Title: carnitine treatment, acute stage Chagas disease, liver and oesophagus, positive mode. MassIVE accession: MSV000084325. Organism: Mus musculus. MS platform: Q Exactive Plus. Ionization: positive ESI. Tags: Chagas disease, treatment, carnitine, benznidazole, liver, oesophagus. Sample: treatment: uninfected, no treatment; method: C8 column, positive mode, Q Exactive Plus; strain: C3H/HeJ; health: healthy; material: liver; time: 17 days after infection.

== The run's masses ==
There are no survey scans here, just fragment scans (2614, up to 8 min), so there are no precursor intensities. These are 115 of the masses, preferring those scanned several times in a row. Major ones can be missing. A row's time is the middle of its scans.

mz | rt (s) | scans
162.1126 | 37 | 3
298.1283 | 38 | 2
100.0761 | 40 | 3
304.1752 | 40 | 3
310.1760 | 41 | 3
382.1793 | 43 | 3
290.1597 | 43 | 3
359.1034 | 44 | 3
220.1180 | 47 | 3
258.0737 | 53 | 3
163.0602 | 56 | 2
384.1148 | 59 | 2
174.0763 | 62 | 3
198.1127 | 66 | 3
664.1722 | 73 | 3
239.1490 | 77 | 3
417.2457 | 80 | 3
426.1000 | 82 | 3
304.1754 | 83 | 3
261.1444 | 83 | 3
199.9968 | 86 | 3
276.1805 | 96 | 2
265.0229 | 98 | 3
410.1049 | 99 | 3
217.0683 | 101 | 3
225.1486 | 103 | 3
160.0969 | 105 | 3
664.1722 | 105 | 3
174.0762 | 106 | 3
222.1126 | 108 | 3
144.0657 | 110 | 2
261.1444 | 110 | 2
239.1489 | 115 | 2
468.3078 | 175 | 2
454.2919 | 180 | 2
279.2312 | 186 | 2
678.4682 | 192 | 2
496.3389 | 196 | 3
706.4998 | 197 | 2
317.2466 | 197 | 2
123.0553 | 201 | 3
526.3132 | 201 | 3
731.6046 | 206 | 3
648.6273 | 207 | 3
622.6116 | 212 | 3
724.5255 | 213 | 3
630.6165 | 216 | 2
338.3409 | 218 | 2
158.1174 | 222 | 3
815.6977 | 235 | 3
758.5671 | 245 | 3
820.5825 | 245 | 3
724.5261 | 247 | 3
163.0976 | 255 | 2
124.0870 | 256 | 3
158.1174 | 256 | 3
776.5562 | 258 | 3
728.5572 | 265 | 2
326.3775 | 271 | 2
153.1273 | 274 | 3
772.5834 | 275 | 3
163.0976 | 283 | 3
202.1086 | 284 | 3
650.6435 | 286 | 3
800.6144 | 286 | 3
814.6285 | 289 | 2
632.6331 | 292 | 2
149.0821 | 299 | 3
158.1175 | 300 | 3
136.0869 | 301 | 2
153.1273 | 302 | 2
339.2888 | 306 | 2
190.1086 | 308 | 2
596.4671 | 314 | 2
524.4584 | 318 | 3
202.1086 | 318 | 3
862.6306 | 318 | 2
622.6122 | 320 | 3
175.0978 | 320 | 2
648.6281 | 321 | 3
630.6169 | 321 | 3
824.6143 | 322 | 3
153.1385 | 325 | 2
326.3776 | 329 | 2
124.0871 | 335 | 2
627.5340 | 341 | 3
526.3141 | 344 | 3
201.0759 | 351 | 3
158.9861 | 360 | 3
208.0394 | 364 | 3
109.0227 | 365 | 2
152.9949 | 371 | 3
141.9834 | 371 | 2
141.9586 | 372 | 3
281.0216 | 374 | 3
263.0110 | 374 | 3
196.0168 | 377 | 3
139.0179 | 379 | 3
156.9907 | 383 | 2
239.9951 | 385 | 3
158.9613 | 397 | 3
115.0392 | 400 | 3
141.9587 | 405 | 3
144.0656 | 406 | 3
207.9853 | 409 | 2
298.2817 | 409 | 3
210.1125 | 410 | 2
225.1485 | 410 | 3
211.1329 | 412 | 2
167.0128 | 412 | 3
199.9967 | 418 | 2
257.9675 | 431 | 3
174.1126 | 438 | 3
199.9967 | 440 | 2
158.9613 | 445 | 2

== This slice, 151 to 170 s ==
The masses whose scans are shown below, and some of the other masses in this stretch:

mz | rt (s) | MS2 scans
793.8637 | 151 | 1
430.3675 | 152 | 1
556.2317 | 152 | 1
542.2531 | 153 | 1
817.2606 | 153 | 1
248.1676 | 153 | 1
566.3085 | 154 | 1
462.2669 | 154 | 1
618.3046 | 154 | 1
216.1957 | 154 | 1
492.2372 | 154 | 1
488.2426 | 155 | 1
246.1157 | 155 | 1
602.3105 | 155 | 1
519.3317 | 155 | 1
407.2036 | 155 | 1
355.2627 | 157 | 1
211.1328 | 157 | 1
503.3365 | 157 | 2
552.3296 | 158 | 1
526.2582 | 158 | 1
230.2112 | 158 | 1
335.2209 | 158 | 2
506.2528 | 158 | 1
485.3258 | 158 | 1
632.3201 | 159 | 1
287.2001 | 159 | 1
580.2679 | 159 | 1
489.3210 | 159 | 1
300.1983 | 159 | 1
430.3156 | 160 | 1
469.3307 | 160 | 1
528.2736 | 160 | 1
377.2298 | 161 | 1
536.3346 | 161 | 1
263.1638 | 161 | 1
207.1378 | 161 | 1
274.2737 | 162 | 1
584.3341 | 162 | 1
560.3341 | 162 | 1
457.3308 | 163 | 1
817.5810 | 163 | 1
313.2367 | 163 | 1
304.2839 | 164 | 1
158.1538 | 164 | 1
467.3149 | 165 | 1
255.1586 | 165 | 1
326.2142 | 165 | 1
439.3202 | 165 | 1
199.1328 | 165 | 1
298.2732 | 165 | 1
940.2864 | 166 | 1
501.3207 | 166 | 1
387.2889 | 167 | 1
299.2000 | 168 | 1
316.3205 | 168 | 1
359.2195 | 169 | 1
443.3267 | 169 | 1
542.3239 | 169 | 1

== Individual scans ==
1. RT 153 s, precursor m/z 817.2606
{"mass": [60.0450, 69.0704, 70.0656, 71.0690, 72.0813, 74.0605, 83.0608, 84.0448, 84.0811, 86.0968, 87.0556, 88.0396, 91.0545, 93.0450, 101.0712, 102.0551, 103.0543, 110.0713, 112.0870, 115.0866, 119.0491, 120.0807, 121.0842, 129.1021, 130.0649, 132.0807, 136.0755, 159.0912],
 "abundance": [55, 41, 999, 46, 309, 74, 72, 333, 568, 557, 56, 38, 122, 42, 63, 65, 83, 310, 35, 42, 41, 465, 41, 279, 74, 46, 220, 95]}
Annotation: Fragments with one fitting formula: 159.0912 C10H11N2+, 130.0649 C9H8N+, 120.0807 C8H10N+, 110.0713 C5H8N3+, 103.0543 C8H7+, 102.0551 C4H8NO2+, 101.0712 C4H9N2O+, 91.0545 C7H7+, 87.0556 C3H7N2O+, 86.0968 C5H12N+, 84.0811 C5H10N+, 84.0448 C4H6NO+, 83.0608 C4H7N2+, 74.0605 C3H8NO+, 72.0813 C4H10N+, 70.0656 C4H8N+, 60.0450 C2H6NO+. No formula scored well. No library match.

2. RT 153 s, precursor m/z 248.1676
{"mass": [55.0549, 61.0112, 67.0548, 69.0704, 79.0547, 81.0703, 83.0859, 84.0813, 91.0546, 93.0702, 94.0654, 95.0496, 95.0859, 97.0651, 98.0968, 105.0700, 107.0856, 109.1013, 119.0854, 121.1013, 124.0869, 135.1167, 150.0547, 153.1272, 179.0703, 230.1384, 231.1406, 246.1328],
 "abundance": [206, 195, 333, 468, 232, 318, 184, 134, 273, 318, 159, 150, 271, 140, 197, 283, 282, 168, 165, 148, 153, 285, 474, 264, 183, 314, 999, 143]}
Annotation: Composition C12H26NO2S+; not identified further. A better scan would help confirm this.
Peaks: 231.1406 C12H23O2S+ | 153.1272 C10H17O+ | 135.1167 C10H15+ | 121.1013 C9H13+ | 119.0854 C9H11+ | 109.1013 C8H13+ | 107.0856 C8H11+ | 105.0700 C8H9+ | 98.0968 C6H12N+ | 97.0651 C6H9O+ | 95.0859 C7H11+ | 95.0496 C6H7O+ | 94.0654 C6H8N+ | 93.0702 C7H9+ | 91.0546 C7H7+ | 84.0813 C5H10N+ | 83.0859 C6H11+ | 81.0703 C6H9+ | 79.0547 C6H7+ | 69.0704 C5H9+ | 67.0548 C5H7+ | 61.0112 C2H5S+ | 55.0549 C4H7+

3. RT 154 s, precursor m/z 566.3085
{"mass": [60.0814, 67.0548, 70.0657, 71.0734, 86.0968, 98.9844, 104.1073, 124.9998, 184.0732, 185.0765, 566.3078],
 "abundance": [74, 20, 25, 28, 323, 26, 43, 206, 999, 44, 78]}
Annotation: Fragments with one fitting formula: 86.0968 C5H12N+, 60.0814 C3H10N+. Ranked ion formulas (unconfirmed): C31H45NNaO7+, score 0.27. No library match.

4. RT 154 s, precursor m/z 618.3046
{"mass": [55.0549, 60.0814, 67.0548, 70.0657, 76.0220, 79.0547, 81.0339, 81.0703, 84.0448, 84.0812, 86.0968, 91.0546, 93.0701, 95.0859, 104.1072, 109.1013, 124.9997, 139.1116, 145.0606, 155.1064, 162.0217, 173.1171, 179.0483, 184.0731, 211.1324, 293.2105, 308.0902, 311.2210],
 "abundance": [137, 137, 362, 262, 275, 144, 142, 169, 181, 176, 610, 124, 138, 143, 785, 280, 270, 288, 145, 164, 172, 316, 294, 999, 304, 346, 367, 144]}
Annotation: Fragments with one fitting formula: 145.0606 C5H9N2O3+, 109.1013 C8H13+, 104.1072 C5H14NO+, 95.0859 C7H11+, 93.0701 C7H9+, 91.0546 C7H7+, 86.0968 C5H12N+, 84.0812 C5H10N+, 84.0448 C4H6NO+, 81.0703 C6H9+, 81.0339 C5H5O+, 79.0547 C6H7+, 70.0657 C4H8N+, 67.0548 C5H7+, 60.0814 C3H10N+, 55.0549 C4H7+. No formula scored well. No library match.

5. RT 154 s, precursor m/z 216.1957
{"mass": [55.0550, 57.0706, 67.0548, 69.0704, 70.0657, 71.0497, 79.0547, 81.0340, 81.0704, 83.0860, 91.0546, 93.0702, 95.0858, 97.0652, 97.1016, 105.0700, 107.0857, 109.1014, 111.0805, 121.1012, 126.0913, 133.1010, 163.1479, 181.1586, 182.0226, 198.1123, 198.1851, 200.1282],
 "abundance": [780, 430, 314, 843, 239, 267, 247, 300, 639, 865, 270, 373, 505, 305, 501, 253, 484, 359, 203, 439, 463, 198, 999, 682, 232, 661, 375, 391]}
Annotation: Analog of 12-Hydroxy lauric acid (O=C(O)CCCCCCCCCCCO); mass difference -0.9840, +HN -O. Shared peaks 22, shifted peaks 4. Formula C12H25NO2, [M+H]+. The scaffold is a hypothesis.
Peaks: 198.1851 C12H24NO+ | 181.1586 C12H21O+ | 163.1479 C12H19+ | 121.1012 C9H13+ | 111.0805 C7H11O+ | 109.1014 C8H13+ | 107.0857 C8H11+ | 97.1016 C7H13+ | 97.0652 C6H9O+ | 95.0858 C7H11+ | 93.0702 C7H9+ | 83.0860 C6H11+ | 81.0704 C6H9+ | 79.0547 C6H7+ | 71.0497 C4H7O+ | 70.0657 C4H8N+ | 69.0704 C5H9+ | 67.0548 C5H7+ | 57.0706 C4H9+ | 55.0550 C4H7+

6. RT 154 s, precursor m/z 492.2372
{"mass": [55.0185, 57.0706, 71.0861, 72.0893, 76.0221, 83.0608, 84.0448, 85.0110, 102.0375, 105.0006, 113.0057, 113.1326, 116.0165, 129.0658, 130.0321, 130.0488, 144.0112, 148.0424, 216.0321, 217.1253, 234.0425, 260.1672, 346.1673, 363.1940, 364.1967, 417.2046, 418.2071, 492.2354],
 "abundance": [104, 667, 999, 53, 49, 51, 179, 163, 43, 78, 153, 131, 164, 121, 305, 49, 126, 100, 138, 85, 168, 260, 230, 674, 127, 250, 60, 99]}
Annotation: C21H38N3O8S+; most likely C21H37N3O8S as [M+H]+. No structure assigned. Likely class: Carboxylic acids and derivatives.
Possible structures for C21H37N3O8S [M+H]+ (probability): CCCCC(CC)COC(=O)CCSCC(NC(=O)CCC(N)C(=O)O)C(=O)NCC(=O)O (in silico): 13% | CCCCCCCCOC(=O)CCSCC(NC(=O)CCC(N)C(=O)O)C(=O)NCC(=O)O (in silico): 4% | none of these: 83%
Peaks: 492.2354 C21H38N3O8S+ (precursor) | 417.2046 C19H33N2O6S+ | 363.1940 C16H31N2O5S+ | 260.1672 C13H26NO2S+ | 217.1253 C11H21O2S+ | 148.0424 C5H10NO2S+ | 144.0112 C5H6NO2S+ | 130.0321 C5H8NOS+ | 129.0658 C5H9N2O2+ | 116.0165 C4H6NOS+ | 113.1326 C8H17+ | 113.0057 C5H5OS+ | 105.0006 C3H5O2S+ | 102.0375 C4H8NS+ | 85.0110 C4H5S+ | 84.0448 C4H6NO+ | 83.0608 C4H7N2+ | 76.0221 C2H6NS+ | 71.0861 C5H11+ | 57.0706 C4H9+ | 55.0185 C3H3O+

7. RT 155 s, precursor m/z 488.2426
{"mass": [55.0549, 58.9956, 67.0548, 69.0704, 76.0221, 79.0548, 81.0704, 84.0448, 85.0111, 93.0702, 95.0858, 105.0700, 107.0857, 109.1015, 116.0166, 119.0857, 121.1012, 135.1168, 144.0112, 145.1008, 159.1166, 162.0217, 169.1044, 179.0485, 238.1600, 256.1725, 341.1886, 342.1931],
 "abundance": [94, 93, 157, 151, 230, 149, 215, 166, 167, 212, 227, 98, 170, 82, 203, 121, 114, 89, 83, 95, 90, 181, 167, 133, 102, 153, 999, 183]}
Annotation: Fragments with one fitting formula: 159.1166 C12H15+, 145.1008 C11H13+, 135.1168 C10H15+, 121.1012 C9H13+, 119.0857 C9H11+, 109.1015 C8H13+, 107.0857 C8H11+, 105.0700 C8H9+, 95.0858 C7H11+, 93.0702 C7H9+, 84.0448 C4H6NO+, 81.0704 C6H9+, 79.0548 C6H7+, 69.0704 C5H9+, 67.0548 C5H7+, 55.0549 C4H7+. Ranked ion formulas (unconfirmed): C22H38N3O7S+, score 0.09. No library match.

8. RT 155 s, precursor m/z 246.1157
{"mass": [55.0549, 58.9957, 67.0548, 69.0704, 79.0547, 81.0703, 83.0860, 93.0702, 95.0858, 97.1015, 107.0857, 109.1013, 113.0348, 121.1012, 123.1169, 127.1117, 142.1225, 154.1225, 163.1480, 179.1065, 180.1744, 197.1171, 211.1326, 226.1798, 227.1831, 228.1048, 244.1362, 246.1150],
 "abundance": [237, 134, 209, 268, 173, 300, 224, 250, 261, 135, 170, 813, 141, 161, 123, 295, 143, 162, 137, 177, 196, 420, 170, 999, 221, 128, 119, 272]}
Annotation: Composition C11H20NO3S+; not identified further. A better scan would help confirm this.
Peaks: 246.1150 C11H20NO3S+ (precursor) | 228.1048 C11H18NO2S+ | 197.1171 C11H17O3+ | 179.1065 C11H15O2+ | 154.1225 C9H16NO+ | 142.1225 C8H16NO+ | 127.1117 C8H15O+ | 123.1169 C9H15+ | 121.1012 C9H13+ | 109.1013 C8H13+ | 107.0857 C8H11+ | 97.1015 C7H13+ | 95.0858 C7H11+ | 93.0702 C7H9+ | 83.0860 C6H11+ | 81.0703 C6H9+ | 79.0547 C6H7+ | 69.0704 C5H9+ | 67.0548 C5H7+ | 58.9957 C2H3S+ | 55.0549 C4H7+

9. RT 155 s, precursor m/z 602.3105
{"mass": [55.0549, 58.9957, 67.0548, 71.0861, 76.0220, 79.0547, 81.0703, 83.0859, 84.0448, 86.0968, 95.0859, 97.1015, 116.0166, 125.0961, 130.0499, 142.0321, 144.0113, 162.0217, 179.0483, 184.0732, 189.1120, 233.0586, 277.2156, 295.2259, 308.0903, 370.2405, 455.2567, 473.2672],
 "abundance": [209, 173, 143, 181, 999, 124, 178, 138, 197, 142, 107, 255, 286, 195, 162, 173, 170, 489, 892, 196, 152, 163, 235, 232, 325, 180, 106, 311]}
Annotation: C28H48N3O9S+; most likely C28H47N3O9S as [M+H]+. No structure assigned. Likely class: Carboxylic acids and derivatives.
Peaks: 370.2405 C20H36NO3S+ | 308.0903 C10H18N3O6S+ | 189.1120 C9H17O4+ | 179.0483 C5H11N2O3S+ | 162.0217 C5H8NO3S+ | 144.0113 C5H6NO2S+ | 142.0321 C6H8NOS+ | 130.0499 C5H8NO3+ | 125.0961 C8H13O+ | 116.0166 C4H6NOS+ | 97.1015 C7H13+ | 95.0859 C7H11+ | 86.0968 C5H12N+ | 84.0448 C4H6NO+ | 83.0859 C6H11+ | 81.0703 C6H9+ | 79.0547 C6H7+ | 76.0220 C2H6NS+ | 71.0861 C5H11+ | 67.0548 C5H7+ | 58.9957 C2H3S+ | 55.0549 C4H7+

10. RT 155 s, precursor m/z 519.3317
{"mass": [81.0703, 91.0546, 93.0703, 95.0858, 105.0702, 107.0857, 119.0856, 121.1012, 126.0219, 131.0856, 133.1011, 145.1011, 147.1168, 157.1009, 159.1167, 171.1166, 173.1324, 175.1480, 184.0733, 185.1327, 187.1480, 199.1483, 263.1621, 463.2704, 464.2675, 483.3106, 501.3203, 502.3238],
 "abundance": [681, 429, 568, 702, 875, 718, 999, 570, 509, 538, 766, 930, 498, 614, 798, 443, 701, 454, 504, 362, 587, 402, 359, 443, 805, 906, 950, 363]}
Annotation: Level 3: related to the [M+H]+ ion of 9-acetyl-17-hydroxy-10,14-dimethyl-20-oxahexacyclo[11.9.0.0<2,10>.0<4,9>.0<14, 19>.0<19,21>]docosane, CC(=O)C12CCCCC1CC1C3CC4OC45CC(O)CCC5(C)C3CCC12C, with +C5H8O4 (+132.0423 Da). 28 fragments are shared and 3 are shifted. Likely C30H46O7, observed as [M+H]+. The formula is firmer than the structure.
Peaks: 501.3203 C30H45O6+ | 483.3106 C30H43O5+ | 199.1483 C15H19+ | 187.1480 C14H19+ | 185.1327 C14H17+ | 175.1480 C13H19+ | 173.1324 C13H17+ | 171.1166 C13H15+ | 159.1167 C12H15+ | 157.1009 C12H13+ | 147.1168 C11H15+ | 145.1011 C11H13+ | 133.1011 C10H13+ | 131.0856 C10H11+ | 121.1012 C9H13+ | 119.0856 C9H11+ | 107.0857 C8H11+ | 105.0702 C8H9+ | 95.0858 C7H11+ | 93.0703 C7H9+ | 91.0546 C7H7+ | 81.0703 C6H9+

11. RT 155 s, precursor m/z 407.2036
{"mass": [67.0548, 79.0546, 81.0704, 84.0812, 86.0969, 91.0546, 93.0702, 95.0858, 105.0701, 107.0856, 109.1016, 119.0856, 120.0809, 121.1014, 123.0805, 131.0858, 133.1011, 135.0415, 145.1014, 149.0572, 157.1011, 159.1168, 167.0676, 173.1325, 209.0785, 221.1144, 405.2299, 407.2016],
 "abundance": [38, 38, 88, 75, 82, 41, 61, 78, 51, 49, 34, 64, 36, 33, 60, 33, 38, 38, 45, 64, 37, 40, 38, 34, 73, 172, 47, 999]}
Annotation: Fragments with one fitting formula: 173.1325 C13H17+, 159.1168 C12H15+, 157.1011 C12H13+, 145.1014 C11H13+, 133.1011 C10H13+, 131.0858 C10H11+, 121.1014 C9H13+, 120.0809 C8H10N+, 119.0856 C9H11+, 109.1016 C8H13+, 107.0856 C8H11+, 105.0701 C8H9+, 95.0858 C7H11+, 93.0702 C7H9+, 91.0546 C7H7+, 86.0969 C5H12N+, 84.0812 C5H10N+, 81.0704 C6H9+, 79.0546 C6H7+, 67.0548 C5H7+. No formula scored well. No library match.

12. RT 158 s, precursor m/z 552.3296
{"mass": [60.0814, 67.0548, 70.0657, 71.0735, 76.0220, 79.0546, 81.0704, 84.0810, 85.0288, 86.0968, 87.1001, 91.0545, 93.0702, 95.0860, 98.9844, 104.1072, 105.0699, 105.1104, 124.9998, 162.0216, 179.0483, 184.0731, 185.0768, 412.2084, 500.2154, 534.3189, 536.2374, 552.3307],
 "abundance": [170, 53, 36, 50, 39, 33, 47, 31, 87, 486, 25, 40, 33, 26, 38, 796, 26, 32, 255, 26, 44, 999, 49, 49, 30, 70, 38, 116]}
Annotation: A weak lead: LPC 18:2;O2, C26H50NO9P, [M+H]+.
Peaks: 552.3307 C26H51NO9P+ (precursor) | 534.3189 C26H49NO8P+ | 412.2084 C17H35NO8P+ | 184.0731 C5H15NO4P+ | 124.9998 C2H6O4P+ | 104.1072 C5H14NO+ | 86.0968 C5H12N+ | 85.0288 C4H5O2+ | 81.0704 C6H9+ | 67.0548 C5H7+ | 60.0814 C3H10N+

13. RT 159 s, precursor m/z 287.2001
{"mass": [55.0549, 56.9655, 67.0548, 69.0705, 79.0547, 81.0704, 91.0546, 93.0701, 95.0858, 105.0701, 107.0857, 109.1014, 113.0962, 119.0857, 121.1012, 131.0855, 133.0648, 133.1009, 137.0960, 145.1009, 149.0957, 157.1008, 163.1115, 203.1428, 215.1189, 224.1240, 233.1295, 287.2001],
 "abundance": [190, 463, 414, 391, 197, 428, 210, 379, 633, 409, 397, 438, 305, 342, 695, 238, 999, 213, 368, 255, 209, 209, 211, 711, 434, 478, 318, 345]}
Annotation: Composition C19H27O2+; not identified further.
Peaks: 287.2001 C19H27O2+ (precursor) | 203.1428 C14H19O+ | 163.1115 C11H15O+ | 157.1008 C12H13+ | 149.0957 C10H13O+ | 145.1009 C11H13+ | 137.0960 C9H13O+ | 133.1009 C10H13+ | 133.0648 C9H9O+ | 131.0855 C10H11+ | 121.1012 C9H13+ | 119.0857 C9H11+ | 113.0962 C7H13O+ | 109.1014 C8H13+ | 107.0857 C8H11+ | 105.0701 C8H9+ | 95.0858 C7H11+ | 93.0701 C7H9+ | 91.0546 C7H7+ | 81.0704 C6H9+ | 79.0547 C6H7+ | 69.0705 C5H9+ | 67.0548 C5H7+ | 55.0549 C4H7+

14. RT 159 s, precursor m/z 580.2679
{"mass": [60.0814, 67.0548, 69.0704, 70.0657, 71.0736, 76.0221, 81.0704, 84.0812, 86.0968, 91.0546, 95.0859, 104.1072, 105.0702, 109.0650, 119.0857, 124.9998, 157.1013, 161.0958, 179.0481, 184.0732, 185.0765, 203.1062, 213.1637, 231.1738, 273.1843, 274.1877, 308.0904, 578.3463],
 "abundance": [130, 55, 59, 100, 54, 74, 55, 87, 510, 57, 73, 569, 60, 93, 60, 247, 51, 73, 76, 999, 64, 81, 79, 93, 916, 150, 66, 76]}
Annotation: Fragments with one fitting formula: 157.1013 C12H13+, 119.0857 C9H11+, 105.0702 C8H9+, 104.1072 C5H14NO+, 95.0859 C7H11+, 91.0546 C7H7+, 86.0968 C5H12N+, 84.0812 C5H10N+, 81.0704 C6H9+, 70.0657 C4H8N+, 69.0704 C5H9+, 67.0548 C5H7+, 60.0814 C3H10N+. No formula scored well. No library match.

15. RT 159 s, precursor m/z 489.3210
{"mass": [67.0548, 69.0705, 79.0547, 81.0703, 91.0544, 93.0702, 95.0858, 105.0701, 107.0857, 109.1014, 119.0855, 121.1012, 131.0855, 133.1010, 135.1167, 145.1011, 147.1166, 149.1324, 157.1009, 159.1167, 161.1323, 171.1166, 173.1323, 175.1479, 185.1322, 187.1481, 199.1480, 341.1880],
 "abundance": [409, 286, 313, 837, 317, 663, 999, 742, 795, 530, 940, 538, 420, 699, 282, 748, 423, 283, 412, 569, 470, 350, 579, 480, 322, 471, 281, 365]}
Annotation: The ion is best explained as C29H45O6+.
Peaks: 199.1480 C15H19+ | 187.1481 C14H19+ | 185.1322 C14H17+ | 175.1479 C13H19+ | 173.1323 C13H17+ | 171.1166 C13H15+ | 161.1323 C12H17+ | 159.1167 C12H15+ | 157.1009 C12H13+ | 149.1324 C11H17+ | 147.1166 C11H15+ | 145.1011 C11H13+ | 135.1167 C10H15+ | 133.1010 C10H13+ | 131.0855 C10H11+ | 121.1012 C9H13+ | 119.0855 C9H11+ | 109.1014 C8H13+ | 107.0857 C8H11+ | 105.0701 C8H9+ | 95.0858 C7H11+ | 93.0702 C7H9+ | 91.0544 C7H7+ | 81.0703 C6H9+ | 79.0547 C6H7+ | 69.0705 C5H9+ | 67.0548 C5H7+

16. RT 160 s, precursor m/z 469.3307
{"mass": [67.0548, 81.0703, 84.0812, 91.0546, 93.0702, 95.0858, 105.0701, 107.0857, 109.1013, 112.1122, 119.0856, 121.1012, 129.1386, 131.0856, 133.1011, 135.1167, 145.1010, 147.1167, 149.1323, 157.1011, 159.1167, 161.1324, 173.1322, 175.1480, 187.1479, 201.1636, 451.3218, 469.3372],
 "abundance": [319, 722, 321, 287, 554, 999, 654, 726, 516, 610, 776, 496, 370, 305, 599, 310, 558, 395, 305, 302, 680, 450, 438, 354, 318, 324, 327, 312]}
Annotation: Mass differences fit H2O to 451.3218. Fragments with one fitting formula: 173.1322 C13H17+, 161.1324 C12H17+, 159.1167 C12H15+, 157.1011 C12H13+, 149.1323 C11H17+, 147.1167 C11H15+, 145.1010 C11H13+, 135.1167 C10H15+, 133.1011 C10H13+, 131.0856 C10H11+, 129.1386 C7H17N2+, 121.1012 C9H13+, 119.0856 C9H11+, 112.1122 C7H14N+, 109.1013 C8H13+, 107.0857 C8H11+, 105.0701 C8H9+, 95.0858 C7H11+, 93.0702 C7H9+, 91.0546 C7H7+, 84.0812 C5H10N+, 81.0703 C6H9+, 67.0548 C5H7+. Ranked ion formulas (unconfirmed): C22H49N2O6S+, score 0.30. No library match.

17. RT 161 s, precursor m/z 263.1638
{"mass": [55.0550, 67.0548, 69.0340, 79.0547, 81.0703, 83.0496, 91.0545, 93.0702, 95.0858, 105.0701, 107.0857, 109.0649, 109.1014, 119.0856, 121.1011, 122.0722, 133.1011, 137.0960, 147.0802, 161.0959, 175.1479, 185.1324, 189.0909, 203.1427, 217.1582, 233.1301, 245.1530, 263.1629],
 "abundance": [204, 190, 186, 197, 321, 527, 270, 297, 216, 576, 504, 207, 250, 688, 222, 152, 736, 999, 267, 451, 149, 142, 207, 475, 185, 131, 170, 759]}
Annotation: Composition C16H23O3+; not identified further.
Peaks: 263.1629 C16H23O3+ (precursor) | 245.1530 C16H21O2+ | 217.1582 C15H21O+ | 203.1427 C14H19O+ | 189.0909 C12H13O2+ | 185.1324 C14H17+ | 175.1479 C13H19+ | 161.0959 C11H13O+ | 147.0802 C10H11O+ | 137.0960 C9H13O+ | 133.1011 C10H13+ | 122.0722 C8H10O+• | 121.1011 C9H13+ | 119.0856 C9H11+ | 109.1014 C8H13+ | 109.0649 C7H9O+ | 107.0857 C8H11+ | 105.0701 C8H9+ | 95.0858 C7H11+ | 93.0702 C7H9+ | 91.0545 C7H7+ | 83.0496 C5H7O+ | 81.0703 C6H9+ | 79.0547 C6H7+ | 69.0340 C4H5O+ | 67.0548 C5H7+ | 55.0550 C4H7+

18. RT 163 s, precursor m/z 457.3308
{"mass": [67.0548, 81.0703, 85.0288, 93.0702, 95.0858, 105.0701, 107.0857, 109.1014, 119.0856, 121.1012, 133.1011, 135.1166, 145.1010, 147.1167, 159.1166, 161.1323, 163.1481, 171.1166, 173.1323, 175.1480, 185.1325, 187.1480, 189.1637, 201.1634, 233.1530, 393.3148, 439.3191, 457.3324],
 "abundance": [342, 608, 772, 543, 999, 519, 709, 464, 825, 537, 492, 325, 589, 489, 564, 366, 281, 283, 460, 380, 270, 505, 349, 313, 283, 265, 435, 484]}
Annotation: Composition C29H45O4+; not identified further.
Peaks: 457.3324 C29H45O4+ (precursor) | 439.3191 C29H43O3+ | 393.3148 C28H41O+ | 233.1530 C15H21O2+ | 201.1634 C15H21+ | 189.1637 C14H21+ | 187.1480 C14H19+ | 185.1325 C14H17+ | 175.1480 C13H19+ | 173.1323 C13H17+ | 171.1166 C13H15+ | 163.1481 C12H19+ | 161.1323 C12H17+ | 159.1166 C12H15+ | 147.1167 C11H15+ | 145.1010 C11H13+ | 135.1166 C10H15+ | 133.1011 C10H13+ | 121.1012 C9H13+ | 119.0856 C9H11+ | 109.1014 C8H13+ | 107.0857 C8H11+ | 105.0701 C8H9+ | 95.0858 C7H11+ | 93.0702 C7H9+ | 85.0288 C4H5O2+ | 81.0703 C6H9+ | 67.0548 C5H7+

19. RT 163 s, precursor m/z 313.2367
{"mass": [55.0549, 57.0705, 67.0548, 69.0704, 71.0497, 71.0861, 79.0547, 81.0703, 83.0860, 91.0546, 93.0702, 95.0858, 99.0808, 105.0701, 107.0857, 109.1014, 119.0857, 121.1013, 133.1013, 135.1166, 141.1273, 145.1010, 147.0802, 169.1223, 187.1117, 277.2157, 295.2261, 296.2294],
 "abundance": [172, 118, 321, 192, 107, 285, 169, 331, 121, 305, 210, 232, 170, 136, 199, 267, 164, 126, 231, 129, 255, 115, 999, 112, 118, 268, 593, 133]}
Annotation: Composition C18H33O4+; not identified further.
Possible structures for C18H32O4 [M+H]+ (probability): CCCCCC(=O)CCCC(=O)CCCCCCCC(=O)O (in silico): 8% | none of these: 92%
Peaks: 295.2261 C18H31O3+ | 277.2157 C18H29O2+ | 169.1223 C10H17O2+ | 147.0802 C10H11O+ | 145.1010 C11H13+ | 141.1273 C9H17O+ | 135.1166 C10H15+ | 133.1013 C10H13+ | 121.1013 C9H13+ | 119.0857 C9H11+ | 109.1014 C8H13+ | 107.0857 C8H11+ | 105.0701 C8H9+ | 99.0808 C6H11O+ | 95.0858 C7H11+ | 93.0702 C7H9+ | 91.0546 C7H7+ | 83.0860 C6H11+ | 81.0703 C6H9+ | 79.0547 C6H7+ | 71.0861 C5H11+ | 71.0497 C4H7O+ | 69.0704 C5H9+ | 67.0548 C5H7+ | 57.0705 C4H9+ | 55.0549 C4H7+

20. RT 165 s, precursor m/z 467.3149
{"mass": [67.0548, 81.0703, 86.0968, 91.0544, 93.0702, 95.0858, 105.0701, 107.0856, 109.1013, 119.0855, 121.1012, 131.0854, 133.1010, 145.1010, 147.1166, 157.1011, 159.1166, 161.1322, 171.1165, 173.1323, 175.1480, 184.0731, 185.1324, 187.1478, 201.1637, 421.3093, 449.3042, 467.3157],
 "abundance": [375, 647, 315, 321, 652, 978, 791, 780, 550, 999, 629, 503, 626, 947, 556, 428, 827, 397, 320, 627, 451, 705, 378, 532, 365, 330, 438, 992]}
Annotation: Mass differences fit H2O to 449.3042, CH2O2 to 421.3093. Fragments with one fitting formula: 173.1323 C13H17+, 171.1165 C13H15+, 161.1322 C12H17+, 159.1166 C12H15+, 157.1011 C12H13+, 147.1166 C11H15+, 145.1010 C11H13+, 133.1010 C10H13+, 131.0854 C10H11+, 121.1012 C9H13+, 119.0855 C9H11+, 109.1013 C8H13+, 107.0856 C8H11+, 105.0701 C8H9+, 95.0858 C7H11+, 93.0702 C7H9+, 91.0544 C7H7+, 86.0968 C5H12N+, 81.0703 C6H9+, 67.0548 C5H7+. No formula scored well. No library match.

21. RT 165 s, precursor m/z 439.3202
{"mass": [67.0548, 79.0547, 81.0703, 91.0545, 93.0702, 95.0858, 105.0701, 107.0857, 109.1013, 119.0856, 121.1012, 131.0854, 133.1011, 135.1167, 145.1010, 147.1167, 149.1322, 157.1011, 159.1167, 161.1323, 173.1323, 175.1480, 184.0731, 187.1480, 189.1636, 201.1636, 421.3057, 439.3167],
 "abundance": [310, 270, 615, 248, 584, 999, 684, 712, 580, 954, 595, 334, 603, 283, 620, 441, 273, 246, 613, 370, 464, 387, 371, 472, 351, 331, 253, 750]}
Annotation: Fragments with one fitting formula: 173.1323 C13H17+, 161.1323 C12H17+, 159.1167 C12H15+, 157.1011 C12H13+, 149.1322 C11H17+, 147.1167 C11H15+, 145.1010 C11H13+, 135.1167 C10H15+, 133.1011 C10H13+, 131.0854 C10H11+, 121.1012 C9H13+, 119.0856 C9H11+, 109.1013 C8H13+, 107.0857 C8H11+, 105.0701 C8H9+, 95.0858 C7H11+, 93.0702 C7H9+, 91.0545 C7H7+, 81.0703 C6H9+, 79.0547 C6H7+, 67.0548 C5H7+. No formula scored well. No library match.

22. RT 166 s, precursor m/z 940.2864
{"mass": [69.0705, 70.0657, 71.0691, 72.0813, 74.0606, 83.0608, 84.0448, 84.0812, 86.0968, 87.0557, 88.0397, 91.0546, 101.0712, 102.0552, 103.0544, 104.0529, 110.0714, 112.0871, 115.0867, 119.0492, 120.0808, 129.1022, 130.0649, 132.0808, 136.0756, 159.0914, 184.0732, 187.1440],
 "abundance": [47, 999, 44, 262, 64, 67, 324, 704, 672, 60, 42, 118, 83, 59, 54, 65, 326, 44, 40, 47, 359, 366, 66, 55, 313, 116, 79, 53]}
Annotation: Fragments with one fitting formula: 159.0914 C10H11N2+, 132.0808 C9H10N+, 130.0649 C9H8N+, 120.0808 C8H10N+, 110.0714 C5H8N3+, 103.0544 C8H7+, 102.0552 C4H8NO2+, 101.0712 C4H9N2O+, 91.0546 C7H7+, 87.0557 C3H7N2O+, 86.0968 C5H12N+, 84.0812 C5H10N+, 84.0448 C4H6NO+, 83.0608 C4H7N2+, 74.0606 C3H8NO+, 72.0813 C4H10N+, 70.0657 C4H8N+. No formula scored well. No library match.

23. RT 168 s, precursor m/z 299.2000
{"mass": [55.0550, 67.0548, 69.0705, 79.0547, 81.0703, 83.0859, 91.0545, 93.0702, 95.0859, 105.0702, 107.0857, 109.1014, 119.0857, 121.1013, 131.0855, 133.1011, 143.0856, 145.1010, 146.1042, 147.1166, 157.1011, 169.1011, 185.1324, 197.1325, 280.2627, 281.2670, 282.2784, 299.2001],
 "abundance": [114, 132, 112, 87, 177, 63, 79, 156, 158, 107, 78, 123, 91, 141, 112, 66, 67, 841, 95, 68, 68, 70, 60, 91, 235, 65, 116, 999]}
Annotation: Composition C20H27O2+; not identified further.
Possible structures (probability): CC(C)(O)c1ccc2c(c1)CCC1C(C)(C(=O)O)CCCC21C as [M+H-H2O]+: 24% | C=CCc1ccc2c(c1)CCC1C(C)(C(=O)O)CCCC21C as [M+H]+: 5% | 3,4-didehydroretinoic acid, CC(C=CC1=C(C)C=CCC1(C)C)=CC=CC(C)=CC(=O)O as [M+H]+: 4% | none of these: 67%
Peaks: 299.2001 C20H27O2+ (precursor) | 197.1325 C15H17+ | 185.1324 C14H17+ | 169.1011 C13H13+ | 157.1011 C12H13+ | 147.1166 C11H15+ | 145.1010 C11H13+ | 143.0856 C11H11+ | 133.1011 C10H13+ | 131.0855 C10H11+ | 121.1013 C9H13+ | 119.0857 C9H11+ | 109.1014 C8H13+ | 107.0857 C8H11+ | 105.0702 C8H9+ | 95.0859 C7H11+ | 93.0702 C7H9+ | 91.0545 C7H7+ | 83.0859 C6H11+ | 81.0703 C6H9+ | 79.0547 C6H7+ | 69.0705 C5H9+ | 67.0548 C5H7+ | 55.0550 C4H7+

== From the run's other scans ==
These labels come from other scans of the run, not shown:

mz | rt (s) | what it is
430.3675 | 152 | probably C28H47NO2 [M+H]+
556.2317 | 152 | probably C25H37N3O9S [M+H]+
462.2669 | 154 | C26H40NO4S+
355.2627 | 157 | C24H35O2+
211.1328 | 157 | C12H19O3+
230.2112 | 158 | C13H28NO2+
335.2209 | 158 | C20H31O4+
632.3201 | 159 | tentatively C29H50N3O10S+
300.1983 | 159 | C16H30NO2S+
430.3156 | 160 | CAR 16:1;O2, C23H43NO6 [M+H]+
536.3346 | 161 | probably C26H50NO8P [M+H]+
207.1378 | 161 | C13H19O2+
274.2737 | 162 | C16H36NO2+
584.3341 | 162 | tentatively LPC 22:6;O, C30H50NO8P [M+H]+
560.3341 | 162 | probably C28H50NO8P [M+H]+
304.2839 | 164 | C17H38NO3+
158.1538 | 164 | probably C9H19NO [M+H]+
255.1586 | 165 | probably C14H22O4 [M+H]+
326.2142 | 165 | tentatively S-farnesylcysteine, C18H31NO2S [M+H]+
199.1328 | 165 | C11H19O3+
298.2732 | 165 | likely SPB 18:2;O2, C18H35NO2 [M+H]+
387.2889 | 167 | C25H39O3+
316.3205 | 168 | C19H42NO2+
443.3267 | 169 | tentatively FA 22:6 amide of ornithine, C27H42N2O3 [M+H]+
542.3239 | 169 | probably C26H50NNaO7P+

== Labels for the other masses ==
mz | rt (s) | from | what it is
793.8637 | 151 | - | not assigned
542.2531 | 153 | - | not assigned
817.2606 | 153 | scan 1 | not assigned
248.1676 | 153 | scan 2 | probably C12H26NO2S+
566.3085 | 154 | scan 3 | not assigned
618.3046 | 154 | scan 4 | not assigned
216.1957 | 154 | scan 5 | probably C12H25NO2 [M+H]+
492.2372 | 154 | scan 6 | probably C21H37N3O8S [M+H]+
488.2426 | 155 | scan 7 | not assigned
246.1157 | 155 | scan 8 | probably C11H20NO3S+
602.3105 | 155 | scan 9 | probably C28H47N3O9S [M+H]+
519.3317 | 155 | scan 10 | probably C30H46O7 [M+H]+
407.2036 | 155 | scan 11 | not assigned
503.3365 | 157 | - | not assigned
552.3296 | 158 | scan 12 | tentatively LPC 18:2;O2, C26H50NO9P [M+H]+
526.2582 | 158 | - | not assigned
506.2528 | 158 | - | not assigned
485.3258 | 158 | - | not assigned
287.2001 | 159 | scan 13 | C19H27O2+
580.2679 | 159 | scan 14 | not assigned
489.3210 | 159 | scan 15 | C29H45O6+
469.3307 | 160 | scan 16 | not assigned
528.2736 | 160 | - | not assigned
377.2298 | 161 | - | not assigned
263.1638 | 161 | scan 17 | C16H23O3+
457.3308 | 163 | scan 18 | C29H45O4+
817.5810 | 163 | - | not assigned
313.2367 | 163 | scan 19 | C18H33O4+
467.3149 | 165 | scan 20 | not assigned
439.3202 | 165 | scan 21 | not assigned
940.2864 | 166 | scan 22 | not assigned
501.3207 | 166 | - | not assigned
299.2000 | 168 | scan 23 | C20H27O2+
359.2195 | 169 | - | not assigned